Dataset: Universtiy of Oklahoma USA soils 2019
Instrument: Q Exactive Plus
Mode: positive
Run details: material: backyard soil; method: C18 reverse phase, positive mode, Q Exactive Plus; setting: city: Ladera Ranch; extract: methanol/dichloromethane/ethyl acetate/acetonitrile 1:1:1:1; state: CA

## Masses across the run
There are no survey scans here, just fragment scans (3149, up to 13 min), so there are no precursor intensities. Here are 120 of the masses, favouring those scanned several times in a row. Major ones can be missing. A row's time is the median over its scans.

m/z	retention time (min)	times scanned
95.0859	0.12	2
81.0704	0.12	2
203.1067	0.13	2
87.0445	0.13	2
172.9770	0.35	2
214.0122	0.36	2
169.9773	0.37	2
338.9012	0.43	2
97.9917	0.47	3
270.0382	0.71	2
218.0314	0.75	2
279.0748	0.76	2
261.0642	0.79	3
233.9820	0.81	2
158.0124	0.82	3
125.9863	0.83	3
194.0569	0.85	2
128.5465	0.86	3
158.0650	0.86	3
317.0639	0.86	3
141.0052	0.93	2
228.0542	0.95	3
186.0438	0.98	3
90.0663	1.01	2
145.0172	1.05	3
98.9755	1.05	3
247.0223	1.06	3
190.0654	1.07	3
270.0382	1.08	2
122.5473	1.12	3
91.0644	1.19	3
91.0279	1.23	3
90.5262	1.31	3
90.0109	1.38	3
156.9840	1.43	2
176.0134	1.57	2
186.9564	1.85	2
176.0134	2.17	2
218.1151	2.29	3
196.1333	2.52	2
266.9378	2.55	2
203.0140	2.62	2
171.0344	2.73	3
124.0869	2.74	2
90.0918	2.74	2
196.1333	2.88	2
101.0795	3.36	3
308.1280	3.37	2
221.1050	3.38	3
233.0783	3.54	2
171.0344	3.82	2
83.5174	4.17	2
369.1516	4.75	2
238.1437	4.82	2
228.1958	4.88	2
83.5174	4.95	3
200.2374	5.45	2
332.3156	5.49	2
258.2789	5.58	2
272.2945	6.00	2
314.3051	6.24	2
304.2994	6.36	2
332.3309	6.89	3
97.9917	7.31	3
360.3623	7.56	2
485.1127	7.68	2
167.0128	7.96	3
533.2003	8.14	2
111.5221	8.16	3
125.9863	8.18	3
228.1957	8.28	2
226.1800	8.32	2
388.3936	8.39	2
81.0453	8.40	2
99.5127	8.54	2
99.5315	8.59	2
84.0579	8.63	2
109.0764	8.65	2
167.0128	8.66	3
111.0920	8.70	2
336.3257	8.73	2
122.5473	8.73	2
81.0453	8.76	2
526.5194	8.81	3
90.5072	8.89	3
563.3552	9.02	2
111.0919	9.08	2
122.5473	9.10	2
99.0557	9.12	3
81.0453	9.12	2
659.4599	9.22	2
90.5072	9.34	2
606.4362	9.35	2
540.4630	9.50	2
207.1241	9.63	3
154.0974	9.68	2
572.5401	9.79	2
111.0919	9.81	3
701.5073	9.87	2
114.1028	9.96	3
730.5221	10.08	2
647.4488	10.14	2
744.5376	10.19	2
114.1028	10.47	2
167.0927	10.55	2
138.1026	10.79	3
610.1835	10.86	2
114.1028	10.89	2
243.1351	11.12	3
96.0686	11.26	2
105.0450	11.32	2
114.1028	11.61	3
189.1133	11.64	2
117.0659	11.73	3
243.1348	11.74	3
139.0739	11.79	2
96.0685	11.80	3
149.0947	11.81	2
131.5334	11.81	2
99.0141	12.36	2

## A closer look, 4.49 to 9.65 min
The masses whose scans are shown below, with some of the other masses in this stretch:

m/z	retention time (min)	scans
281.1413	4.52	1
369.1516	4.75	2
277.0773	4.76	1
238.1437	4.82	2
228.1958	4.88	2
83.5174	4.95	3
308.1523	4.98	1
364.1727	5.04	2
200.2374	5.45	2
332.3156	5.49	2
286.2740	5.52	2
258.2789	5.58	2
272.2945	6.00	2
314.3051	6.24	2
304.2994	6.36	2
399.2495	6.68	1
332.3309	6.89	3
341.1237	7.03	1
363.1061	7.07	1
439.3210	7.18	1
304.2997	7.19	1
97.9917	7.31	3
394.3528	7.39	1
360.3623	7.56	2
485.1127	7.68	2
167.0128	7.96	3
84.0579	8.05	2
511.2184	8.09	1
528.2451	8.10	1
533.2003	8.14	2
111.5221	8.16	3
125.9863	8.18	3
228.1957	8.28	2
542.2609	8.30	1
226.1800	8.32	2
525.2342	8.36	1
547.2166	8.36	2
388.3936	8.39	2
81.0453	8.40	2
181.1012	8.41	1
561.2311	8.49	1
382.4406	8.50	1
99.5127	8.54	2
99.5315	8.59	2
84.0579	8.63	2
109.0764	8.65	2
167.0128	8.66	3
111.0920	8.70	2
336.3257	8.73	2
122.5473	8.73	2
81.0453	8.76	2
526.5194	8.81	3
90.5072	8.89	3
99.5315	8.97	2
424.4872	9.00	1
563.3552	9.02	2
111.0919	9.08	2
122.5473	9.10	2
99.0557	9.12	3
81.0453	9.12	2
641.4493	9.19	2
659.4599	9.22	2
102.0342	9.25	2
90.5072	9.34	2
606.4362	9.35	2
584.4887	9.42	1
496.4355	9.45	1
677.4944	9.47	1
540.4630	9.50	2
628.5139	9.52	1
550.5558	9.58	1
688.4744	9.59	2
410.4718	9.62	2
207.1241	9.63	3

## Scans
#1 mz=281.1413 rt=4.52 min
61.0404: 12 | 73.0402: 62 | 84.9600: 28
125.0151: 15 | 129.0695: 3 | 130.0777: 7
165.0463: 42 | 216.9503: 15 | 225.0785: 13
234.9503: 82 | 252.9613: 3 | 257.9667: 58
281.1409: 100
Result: Losses from the precursor: C4H8 to 225.0785. Low-mass fragments fit 73.0402 C2H5N2O+.

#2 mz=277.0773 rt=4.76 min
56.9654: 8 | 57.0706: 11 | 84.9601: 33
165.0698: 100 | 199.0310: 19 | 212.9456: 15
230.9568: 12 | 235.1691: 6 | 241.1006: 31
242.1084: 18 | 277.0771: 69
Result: Composition C19H14Cl+; not identified further.
Fragment ions: m/z 277.0771 C19H14Cl+ precursor | m/z 242.1084 C19H14+• | m/z 241.1006 C19H13+ (HCl lost) | m/z 199.0310 C13H8Cl+ (C6H6 lost) | m/z 165.0698 C13H9+

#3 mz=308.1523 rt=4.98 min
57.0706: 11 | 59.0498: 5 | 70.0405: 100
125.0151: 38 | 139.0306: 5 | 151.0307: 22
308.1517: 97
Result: Tebuconazole, C16H22ClN3O, [M+H]+, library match (level 2). SMILES CC(C)(C)C(O)(CCc1ccc(Cl)cc1)Cn1cncn1.
Fragment ions: m/z 308.1517 C16H23ClN3O+ precursor | m/z 151.0307 C9H8Cl+ | m/z 139.0306 C8H8Cl+ | m/z 125.0151 C7H6Cl+ chlorobenzyl | m/z 59.0498 C3H7O+ | m/z 57.0706 C4H9+

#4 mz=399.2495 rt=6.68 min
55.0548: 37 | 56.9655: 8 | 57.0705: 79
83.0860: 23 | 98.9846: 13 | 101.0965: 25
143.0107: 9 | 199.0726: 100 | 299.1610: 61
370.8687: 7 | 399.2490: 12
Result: Best structure, with high confidence: Tri(butoxyethyl)phosphate, CCCCOCCOP(=O)(OCCOCCCC)OCCOCCCC (C18H39O7P, [M+H]+). Likely class: Organic phosphoric acids and derivatives.
Ranked candidates for C18H39O7P [M+H]+: Tri(butoxyethyl)phosphate, CCCCOCCOP(=O)(OCCOCCCC)OCCOCCCC (0.97) | other (0.03)
Fragment ions: m/z 399.2490 C18H40O7P+ precursor | m/z 299.1610 C12H28O6P+ | m/z 199.0726 C6H16O5P+ | m/z 143.0107 C2H8O5P+ | m/z 101.0965 C6H13O+ | m/z 98.9846 H4O4P+ | m/z 83.0860 C6H11+ | m/z 57.0705 C4H9+ | m/z 55.0548 C4H7+

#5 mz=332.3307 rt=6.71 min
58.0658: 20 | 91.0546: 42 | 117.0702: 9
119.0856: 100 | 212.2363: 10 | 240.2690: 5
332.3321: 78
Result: Ion formula probably C23H42N+.
Ranked candidates for C23H42N [M]+: dodecyl-[(4-ethylphenyl)methyl]-dimethylazanium, CCCCCCCCCCCC[N+](C)(C)Cc1ccc(CC)cc1 (0.27) | Benzyl-dimethyl-tetradecylammonium, CCCCCCCCCCCCCC[N+](C)(C)Cc1ccccc1 (0.08) | dodecyl-dimethyl-(1-phenylpropan-2-yl)azanium, CCCCCCCCCCCC[N+](C)(C)C(C)Cc1ccccc1 (0.06) | other (0.59)
Fragment ions: m/z 332.3321 C23H42N+ precursor | m/z 240.2690 C16H34N+ (C7H8 lost) | m/z 212.2363 C14H30N+ | m/z 119.0856 C9H11+ | m/z 117.0702 C9H9+ | m/z 91.0546 C7H7+ | m/z 58.0658 C3H8N+

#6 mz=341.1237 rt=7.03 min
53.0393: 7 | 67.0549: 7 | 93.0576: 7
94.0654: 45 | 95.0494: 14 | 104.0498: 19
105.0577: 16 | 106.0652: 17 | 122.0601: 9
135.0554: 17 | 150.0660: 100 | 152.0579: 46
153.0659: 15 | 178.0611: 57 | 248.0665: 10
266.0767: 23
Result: Likely alpha-(o-Nitro-p-tolylazo)acetoacetanilide, CC(=O)C(=NNc1ccc(C)cc1[N+](=O)[O-])C(=O)Nc1ccccc1 (C17H16N4O4, [M+H]+).
Ranked candidates for C17H16N4O4 [M+H]+: alpha-(o-Nitro-p-tolylazo)acetoacetanilide, CC(=O)C(=NNc1ccc(C)cc1[N+](=O)[O-])C(=O)Nc1ccccc1 (0.78) | other (0.22)
Fragment ions: m/z 248.0665 C11H10N3O4+ (C6H7N lost) | m/z 178.0611 C8H8N3O2+ | m/z 153.0659 C7H9N2O2+ | m/z 152.0579 C7H8N2O2+• | m/z 150.0660 C7H8N3O+ | m/z 135.0554 C7H7N2O+ | m/z 122.0601 C7H8NO+ | m/z 106.0652 C7H8N+ | m/z 105.0577 C7H7N+• | m/z 104.0498 C7H6N+ | m/z 95.0494 C6H7O+ | m/z 94.0654 C6H8N+ | m/z 67.0549 C5H7+ | m/z 53.0393 C4H5+

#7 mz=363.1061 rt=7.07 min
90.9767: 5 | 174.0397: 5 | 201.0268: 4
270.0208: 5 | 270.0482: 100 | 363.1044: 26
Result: Elutes with scan 6, and together they fit one molecule, C17H16N4O4, as [M+H]+ there and [M+Na]+ here. Likely alpha-(o-Nitro-p-tolylazo)acetoacetanilide, CC(=O)C(=NNc1ccc(C)cc1[N+](=O)[O-])C(=O)Nc1ccccc1 (C17H16N4O4, [M+Na]+). This ion alone may not settle the call.
Fragment ions: m/z 363.1044 C17H16N4NaO4+ precursor | m/z 270.0482 C11H9N3NaO4+ (C6H7N lost) | m/z 201.0268 C8H6N2NaO3+

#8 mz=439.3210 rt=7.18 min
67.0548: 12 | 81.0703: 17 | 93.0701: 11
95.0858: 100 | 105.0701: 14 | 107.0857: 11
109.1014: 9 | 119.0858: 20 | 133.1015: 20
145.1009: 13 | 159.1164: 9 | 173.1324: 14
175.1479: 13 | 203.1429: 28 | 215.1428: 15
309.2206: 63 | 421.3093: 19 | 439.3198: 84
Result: Composition C29H43O3+; not identified further.
Fragment ions: m/z 439.3198 C29H43O3+ precursor | m/z 421.3093 C29H41O2+ (H2O lost) | m/z 309.2206 C22H29O+ | m/z 215.1428 C15H19O+ | m/z 203.1429 C14H19O+ | m/z 175.1479 C13H19+ | m/z 173.1324 C13H17+ | m/z 159.1164 C12H15+ | m/z 145.1009 C11H13+ | m/z 133.1015 C10H13+ | m/z 119.0858 C9H11+ | m/z 109.1014 C8H13+ | m/z 107.0857 C8H11+ | m/z 105.0701 C8H9+ | m/z 95.0858 C7H11+ | m/z 93.0701 C7H9+ | m/z 81.0703 C6H9+ | m/z 67.0548 C5H7+

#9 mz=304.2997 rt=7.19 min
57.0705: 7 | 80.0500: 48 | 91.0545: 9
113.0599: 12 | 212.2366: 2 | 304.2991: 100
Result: [M]+ of C21H38N: Cetylpyridinium, CCCCCCCCCCCCCCCC[n+]1ccccc1, or an isomer much like it.
Fragment ions: m/z 304.2991 C21H38N+ precursor | m/z 212.2366 C14H30N+ (C7H8 lost) | m/z 91.0545 C7H7+ | m/z 80.0500 C5H6N+ | m/z 57.0705 C4H9+

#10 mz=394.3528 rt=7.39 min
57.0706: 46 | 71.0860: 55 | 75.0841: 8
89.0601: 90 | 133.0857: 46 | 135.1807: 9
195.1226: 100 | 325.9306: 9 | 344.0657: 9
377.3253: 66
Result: Losses from the precursor: NH3 to 377.3253. Low-mass fragments fit 89.0601 C4H9O2+, 71.0860 C5H11+, 57.0706 C4H9+.

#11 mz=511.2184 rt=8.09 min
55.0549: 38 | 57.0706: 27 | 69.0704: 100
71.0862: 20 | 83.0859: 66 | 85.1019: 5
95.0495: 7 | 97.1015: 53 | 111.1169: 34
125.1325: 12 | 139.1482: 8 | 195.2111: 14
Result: Ranked ion formulas (unconfirmed): C25H35O11+, score 0.47. Low-mass fragments fit 139.1482 C10H19+, 125.1325 C9H17+, 111.1169 C8H15+, 97.1015 C7H13+, 83.0859 C6H11+, 71.0862 C5H11+, 69.0704 C5H9+, 57.0706 C4H9+, 55.0549 C4H7+.

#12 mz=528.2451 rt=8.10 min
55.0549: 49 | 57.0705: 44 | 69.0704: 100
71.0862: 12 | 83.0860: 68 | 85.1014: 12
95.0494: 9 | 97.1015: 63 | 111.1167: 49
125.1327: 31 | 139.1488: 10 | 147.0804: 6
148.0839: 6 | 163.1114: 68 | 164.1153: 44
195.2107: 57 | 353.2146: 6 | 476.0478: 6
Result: Ion formula probably C26H42NO6S2+.
Fragment ions: m/z 353.2146 C20H33O3S+ | m/z 195.2107 C14H27+ | m/z 163.1114 C11H15O+ | m/z 147.0804 C10H11O+ | m/z 139.1488 C10H19+ | m/z 125.1327 C9H17+ | m/z 111.1167 C8H15+ | m/z 97.1015 C7H13+ | m/z 95.0494 C6H7O+ | m/z 85.1014 C6H13+ | m/z 83.0860 C6H11+ | m/z 71.0862 C5H11+ | m/z 69.0704 C5H9+ | m/z 57.0705 C4H9+ | m/z 55.0549 C4H7+

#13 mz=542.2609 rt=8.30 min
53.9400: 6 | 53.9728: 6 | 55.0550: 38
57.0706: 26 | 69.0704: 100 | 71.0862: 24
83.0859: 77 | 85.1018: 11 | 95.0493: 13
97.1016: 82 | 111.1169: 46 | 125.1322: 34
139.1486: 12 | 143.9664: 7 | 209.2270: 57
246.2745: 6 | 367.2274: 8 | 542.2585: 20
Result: C27H44NO6S2+; most likely C27H40O6S2 as [M+NH4]+. No structure assigned. This ion alone may not settle the call.
Fragment ions: m/z 542.2585 C27H44NO6S2+ precursor | m/z 367.2274 C24H31O3+ | m/z 209.2270 C15H29+ | m/z 139.1486 C10H19+ | m/z 125.1322 C9H17+ | m/z 111.1169 C8H15+ | m/z 97.1016 C7H13+ | m/z 95.0493 C6H7O+ | m/z 85.1018 C6H13+ | m/z 83.0859 C6H11+ | m/z 71.0862 C5H11+ | m/z 69.0704 C5H9+ | m/z 57.0706 C4H9+ | m/z 55.0550 C4H7+

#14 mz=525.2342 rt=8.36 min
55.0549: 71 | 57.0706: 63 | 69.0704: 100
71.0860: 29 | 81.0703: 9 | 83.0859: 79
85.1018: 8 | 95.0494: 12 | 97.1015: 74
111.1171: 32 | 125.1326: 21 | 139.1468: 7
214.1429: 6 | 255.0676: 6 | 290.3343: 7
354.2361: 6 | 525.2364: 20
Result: Elutes with scan 13, and the two masses fit one molecule, C27H40O6S2, as [M+NH4]+ there and [M+H]+ here. Without that clue: Low-mass fragments fit 125.1326 C9H17+, 111.1171 C8H15+, 97.1015 C7H13+, 85.1018 C6H13+, 83.0859 C6H11+, 81.0703 C6H9+, 71.0860 C5H11+, 69.0704 C5H9+, 57.0706 C4H9+, 55.0549 C4H7+.

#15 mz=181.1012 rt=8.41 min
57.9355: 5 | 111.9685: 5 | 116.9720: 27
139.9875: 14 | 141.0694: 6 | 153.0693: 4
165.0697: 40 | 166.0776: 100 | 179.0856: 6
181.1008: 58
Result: Composition C14H13+; not identified further.
Fragment ions: m/z 181.1008 C14H13+ precursor | m/z 166.0776 C13H10+• | m/z 165.0697 C13H9+ (CH4 lost) | m/z 153.0693 C12H9+ (C2H4 lost) | m/z 141.0694 C11H9+ (C3H4 lost)

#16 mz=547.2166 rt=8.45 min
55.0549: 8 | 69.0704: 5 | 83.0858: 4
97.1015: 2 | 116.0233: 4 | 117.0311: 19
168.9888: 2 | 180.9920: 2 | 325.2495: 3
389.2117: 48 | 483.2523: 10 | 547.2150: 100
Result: Appears at about the same time as scan 13, and the two masses fit one molecule, C27H40O6S2, as [M+NH4]+ there and [M+Na]+ here. That would make the ion C27H40NaO6S2+.
Ranked candidates for C27H40O6S2 [M+Na]+: diphenyl pentadecane-1,1-disulfonate, CCCCCCCCCCCCCCC(S(=O)(=O)Oc1ccccc1)S(=O)(=O)Oc1ccccc1 (0.49) | other (0.51)
Fragment ions: m/z 547.2150 C27H40NaO6S2+ precursor | m/z 483.2523 C27H40NaO4S+ (O2S lost) | m/z 325.2495 C21H34NaO+ | m/z 117.0311 C6H6NaO+ | m/z 97.1015 C7H13+ | m/z 83.0858 C6H11+ | m/z 69.0704 C5H9+ | m/z 55.0549 C4H7+

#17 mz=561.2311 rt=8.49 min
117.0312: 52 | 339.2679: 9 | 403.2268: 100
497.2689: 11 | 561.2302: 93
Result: C28H42NaO6S2+; most likely C28H42O6S2 as [M+Na]+. No structure assigned.
Ranked candidates for C28H42O6S2 [M+Na]+: CCCCCCCCCCCCCCCC(S(=O)(=O)Oc1ccccc1)S(=O)(=O)Oc1ccccc1 (in silico) (0.18) | other (0.82)
Fragment ions: m/z 561.2302 C28H42NaO6S2+ precursor | m/z 497.2689 C28H42NaO4S+ (O2S lost) | m/z 117.0312 C6H6NaO+

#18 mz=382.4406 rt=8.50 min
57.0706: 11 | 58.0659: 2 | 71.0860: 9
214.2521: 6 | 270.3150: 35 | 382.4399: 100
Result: Composition C26H56N+; not identified further. Likely class: Organonitrogen compounds.
Fragment ions: m/z 382.4399 C26H56N+ precursor | m/z 270.3150 C18H40N+ | m/z 214.2521 C14H32N+ | m/z 71.0860 C5H11+ | m/z 58.0659 C3H8N+ | m/z 57.0706 C4H9+

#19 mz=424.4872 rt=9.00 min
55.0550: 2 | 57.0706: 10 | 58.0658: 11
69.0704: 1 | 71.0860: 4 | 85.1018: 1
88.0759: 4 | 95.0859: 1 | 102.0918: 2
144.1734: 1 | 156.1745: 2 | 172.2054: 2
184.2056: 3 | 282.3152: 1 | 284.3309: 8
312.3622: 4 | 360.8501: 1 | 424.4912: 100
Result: Ion formula probably C29H62N+.
Fragment ions: m/z 424.4912 C29H62N+ precursor | m/z 312.3622 C21H46N+ | m/z 284.3309 C19H42N+ | m/z 282.3152 C19H40N+ | m/z 184.2056 C12H26N+ | m/z 172.2054 C11H26N+ | m/z 156.1745 C10H22N+ | m/z 85.1018 C6H13+ | m/z 71.0860 C5H11+ | m/z 69.0704 C5H9+ | m/z 58.0658 C3H8N+ | m/z 57.0706 C4H9+ | m/z 55.0550 C4H7+

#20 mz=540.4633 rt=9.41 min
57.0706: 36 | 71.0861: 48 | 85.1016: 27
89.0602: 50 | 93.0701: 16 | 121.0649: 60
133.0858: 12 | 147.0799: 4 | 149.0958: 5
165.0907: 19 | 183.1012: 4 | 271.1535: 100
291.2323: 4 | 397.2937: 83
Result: C32H62NO5+; most likely C32H58O5 as [M+NH4]+. No structure assigned.
Fragment ions: m/z 397.2937 C23H41O5+ | m/z 291.2323 C19H31O2+ | m/z 271.1535 C14H23O5+ | m/z 183.1012 C10H15O3+ | m/z 165.0907 C10H13O2+ | m/z 149.0958 C10H13O+ | m/z 147.0799 C10H11O+ | m/z 121.0649 C8H9O+ | m/z 93.0701 C7H9+ | m/z 85.1016 C6H13+ | m/z 71.0861 C5H11+ | m/z 57.0706 C4H9+

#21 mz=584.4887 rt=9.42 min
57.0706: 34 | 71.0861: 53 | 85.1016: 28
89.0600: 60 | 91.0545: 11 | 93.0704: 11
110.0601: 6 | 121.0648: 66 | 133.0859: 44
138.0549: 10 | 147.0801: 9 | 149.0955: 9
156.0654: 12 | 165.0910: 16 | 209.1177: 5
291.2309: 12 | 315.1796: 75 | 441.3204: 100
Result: C34H66NO6+; most likely C34H62O6 as [M+NH4]+. No structure assigned.
Fragment ions: m/z 441.3204 C25H45O6+ | m/z 315.1796 C16H27O6+ | m/z 291.2309 C19H31O2+ | m/z 209.1177 C12H17O3+ | m/z 165.0910 C10H13O2+ | m/z 156.0654 C7H10NO3+ | m/z 149.0955 C10H13O+ | m/z 147.0801 C10H11O+ | m/z 121.0648 C8H9O+ | m/z 93.0704 C7H9+ | m/z 91.0545 C7H7+ | m/z 85.1016 C6H13+ | m/z 71.0861 C5H11+ | m/z 57.0706 C4H9+

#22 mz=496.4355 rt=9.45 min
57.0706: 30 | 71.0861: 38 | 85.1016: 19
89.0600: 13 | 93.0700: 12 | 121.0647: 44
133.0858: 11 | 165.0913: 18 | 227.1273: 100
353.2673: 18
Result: Low-mass fragments fit 93.0700 C7H9+, 89.0600 C4H9O2+, 85.1016 C6H13+, 71.0861 C5H11+, 57.0706 C4H9+.

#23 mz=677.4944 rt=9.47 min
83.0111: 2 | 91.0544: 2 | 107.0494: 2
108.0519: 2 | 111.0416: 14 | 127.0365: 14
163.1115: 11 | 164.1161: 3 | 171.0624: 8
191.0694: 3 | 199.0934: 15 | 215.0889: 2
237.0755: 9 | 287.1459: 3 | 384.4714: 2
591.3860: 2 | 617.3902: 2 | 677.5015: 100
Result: Low-mass fragments fit 91.0544 C7H7+.

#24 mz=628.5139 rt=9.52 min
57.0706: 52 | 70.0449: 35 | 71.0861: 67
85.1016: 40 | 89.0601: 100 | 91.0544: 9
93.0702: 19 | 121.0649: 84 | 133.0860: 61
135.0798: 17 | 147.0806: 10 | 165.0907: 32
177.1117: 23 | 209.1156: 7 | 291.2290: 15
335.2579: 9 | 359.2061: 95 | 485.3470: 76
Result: C36H70NO7+; most likely C36H66O7 as [M+NH4]+. No structure assigned.
Ranked candidates for C36H66O7 [M+NH4]+: CCCCCCCCCOCCOCCOCCOCCOCCOCCOc1ccc(CCCCCCCCC)cc1 (in silico) (0.09) | CCCCCCCCCCCCCCCCCCc1ccc(OCCOCCOCCOCCOCCOCCO)cc1 (0.07) | other (0.84)
Fragment ions: m/z 485.3470 C27H49O7+ | m/z 359.2061 C18H31O7+ | m/z 335.2579 C21H35O3+ | m/z 165.0907 C10H13O2+ | m/z 147.0806 C10H11O+ | m/z 135.0798 C9H11O+ | m/z 121.0649 C8H9O+ | m/z 93.0702 C7H9+ | m/z 91.0544 C7H7+ | m/z 85.1016 C6H13+ | m/z 71.0861 C5H11+ | m/z 57.0706 C4H9+

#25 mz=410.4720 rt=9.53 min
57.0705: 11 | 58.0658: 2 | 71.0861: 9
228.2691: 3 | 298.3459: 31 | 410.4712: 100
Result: Composition C28H60N+; not identified further.
Fragment ions: m/z 410.4712 C28H60N+ precursor | m/z 298.3459 C20H44N+ | m/z 228.2691 C15H34N+ | m/z 71.0861 C5H11+ | m/z 58.0658 C3H8N+ | m/z 57.0705 C4H9+

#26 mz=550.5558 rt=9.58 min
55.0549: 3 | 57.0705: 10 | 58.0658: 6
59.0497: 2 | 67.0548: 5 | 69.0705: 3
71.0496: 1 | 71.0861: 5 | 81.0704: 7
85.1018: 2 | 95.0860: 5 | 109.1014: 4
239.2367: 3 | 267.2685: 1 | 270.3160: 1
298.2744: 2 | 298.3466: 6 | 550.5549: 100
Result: Ranked ion formulas (unconfirmed): C36H72NO2+, score 0.85. Assuming C36H72NO2+: peaks explained: 298.3466 C20H44N+, 298.2744 C18H36NO2+, 270.3160 C18H40N+, 267.2685 C18H35O+, 239.2367 C16H31O+, 109.1014 C8H13+, 95.0860 C7H11+, 85.1018 C6H13+, 81.0704 C6H9+, 71.0861 C5H11+, 71.0496 C4H7O+, 69.0705 C5H9+, 67.0548 C5H7+, 59.0497 C3H7O+, 58.0658 C3H8N+, 57.0705 C4H9+, 55.0549 C4H7+.

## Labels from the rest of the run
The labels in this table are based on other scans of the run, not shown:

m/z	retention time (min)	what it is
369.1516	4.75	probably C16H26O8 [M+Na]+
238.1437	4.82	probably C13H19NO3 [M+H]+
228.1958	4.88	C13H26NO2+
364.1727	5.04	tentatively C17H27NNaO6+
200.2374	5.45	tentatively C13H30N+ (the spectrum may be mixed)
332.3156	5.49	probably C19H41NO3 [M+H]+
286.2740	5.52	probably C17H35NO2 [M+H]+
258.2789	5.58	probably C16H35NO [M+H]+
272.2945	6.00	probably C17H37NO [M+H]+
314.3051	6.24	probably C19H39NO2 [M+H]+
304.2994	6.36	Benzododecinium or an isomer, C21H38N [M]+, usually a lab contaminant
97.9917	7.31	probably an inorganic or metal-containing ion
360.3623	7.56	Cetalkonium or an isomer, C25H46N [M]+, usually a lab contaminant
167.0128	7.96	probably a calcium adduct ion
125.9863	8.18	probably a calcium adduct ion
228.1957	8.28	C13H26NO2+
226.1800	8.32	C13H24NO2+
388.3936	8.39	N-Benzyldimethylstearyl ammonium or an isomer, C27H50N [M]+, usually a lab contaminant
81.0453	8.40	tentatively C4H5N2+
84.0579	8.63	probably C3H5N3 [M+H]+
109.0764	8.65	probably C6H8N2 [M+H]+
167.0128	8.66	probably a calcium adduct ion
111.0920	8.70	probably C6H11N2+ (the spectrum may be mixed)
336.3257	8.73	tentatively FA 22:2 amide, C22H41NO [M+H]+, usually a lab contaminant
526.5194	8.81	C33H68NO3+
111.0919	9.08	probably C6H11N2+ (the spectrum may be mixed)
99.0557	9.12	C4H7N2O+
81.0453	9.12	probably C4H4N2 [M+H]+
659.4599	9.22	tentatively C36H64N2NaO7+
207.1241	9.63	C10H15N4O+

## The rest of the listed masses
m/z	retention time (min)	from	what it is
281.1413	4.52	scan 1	not assigned
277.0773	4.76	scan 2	C19H14Cl+
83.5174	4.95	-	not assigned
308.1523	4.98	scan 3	putatively Tebuconazole, C16H22ClN3O [M+H]+
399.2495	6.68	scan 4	Tri(butoxyethyl)phosphate, C18H39O7P [M+H]+, usually a lab contaminant
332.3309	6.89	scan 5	tentatively C23H42N+
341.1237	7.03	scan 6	likely alpha-(o-Nitro-p-tolylazo)acetoacetanilide, C17H16N4O4 [M+H]+
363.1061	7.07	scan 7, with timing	probably [M+Na]+ of the molecule that gives 341.1237 (likely alpha-(o-Nitro-p-tolylazo)acetoacetanilide)
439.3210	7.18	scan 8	C29H43O3+
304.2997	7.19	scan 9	Cetylpyridinium or an isomer, C21H38N [M]+, usually a lab contaminant
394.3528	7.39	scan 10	not assigned
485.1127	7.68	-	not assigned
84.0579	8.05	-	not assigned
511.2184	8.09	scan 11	not assigned
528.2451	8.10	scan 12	tentatively C26H42NO6S2+
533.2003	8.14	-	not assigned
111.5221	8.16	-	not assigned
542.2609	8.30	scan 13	probably C27H40O6S2 [M+NH4]+
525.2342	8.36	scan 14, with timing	probably [M+H]+ of the molecule that gives 542.2609 (C27H40O6S2)
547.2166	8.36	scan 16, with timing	probably [M+Na]+ of the molecule that gives 542.2609 (C27H40O6S2)
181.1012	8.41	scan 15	C14H13+
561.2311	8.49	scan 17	probably C28H42O6S2 [M+Na]+
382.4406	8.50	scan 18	C26H56N+
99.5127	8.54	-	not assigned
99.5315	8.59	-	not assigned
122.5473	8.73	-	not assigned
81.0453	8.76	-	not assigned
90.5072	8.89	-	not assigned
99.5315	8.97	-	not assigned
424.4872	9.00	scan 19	tentatively C29H62N+
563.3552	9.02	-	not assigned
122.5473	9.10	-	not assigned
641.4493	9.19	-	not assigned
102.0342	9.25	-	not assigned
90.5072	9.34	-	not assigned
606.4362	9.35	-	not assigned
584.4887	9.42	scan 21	probably C34H62O6 [M+NH4]+
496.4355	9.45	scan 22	not assigned
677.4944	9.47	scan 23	not assigned
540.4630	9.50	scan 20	probably C32H58O5 [M+NH4]+
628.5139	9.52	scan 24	probably C36H66O7 [M+NH4]+
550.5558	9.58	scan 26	not assigned
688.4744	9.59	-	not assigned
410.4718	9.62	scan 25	C28H60N+

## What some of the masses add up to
- At 7.03 min, 2 masses probably come from one molecule, likely alpha-(o-Nitro-p-tolylazo)acetoacetanilide (C17H16N4O4): 341.1237 [M+H]+ and 363.1061 [M+Na]+.
- At 8.30 min, 3 masses probably come from one molecule, C27H40O6S2: 542.2609 [M+NH4]+, 525.2342 [M+H]+ and 547.2166 [M+Na]+.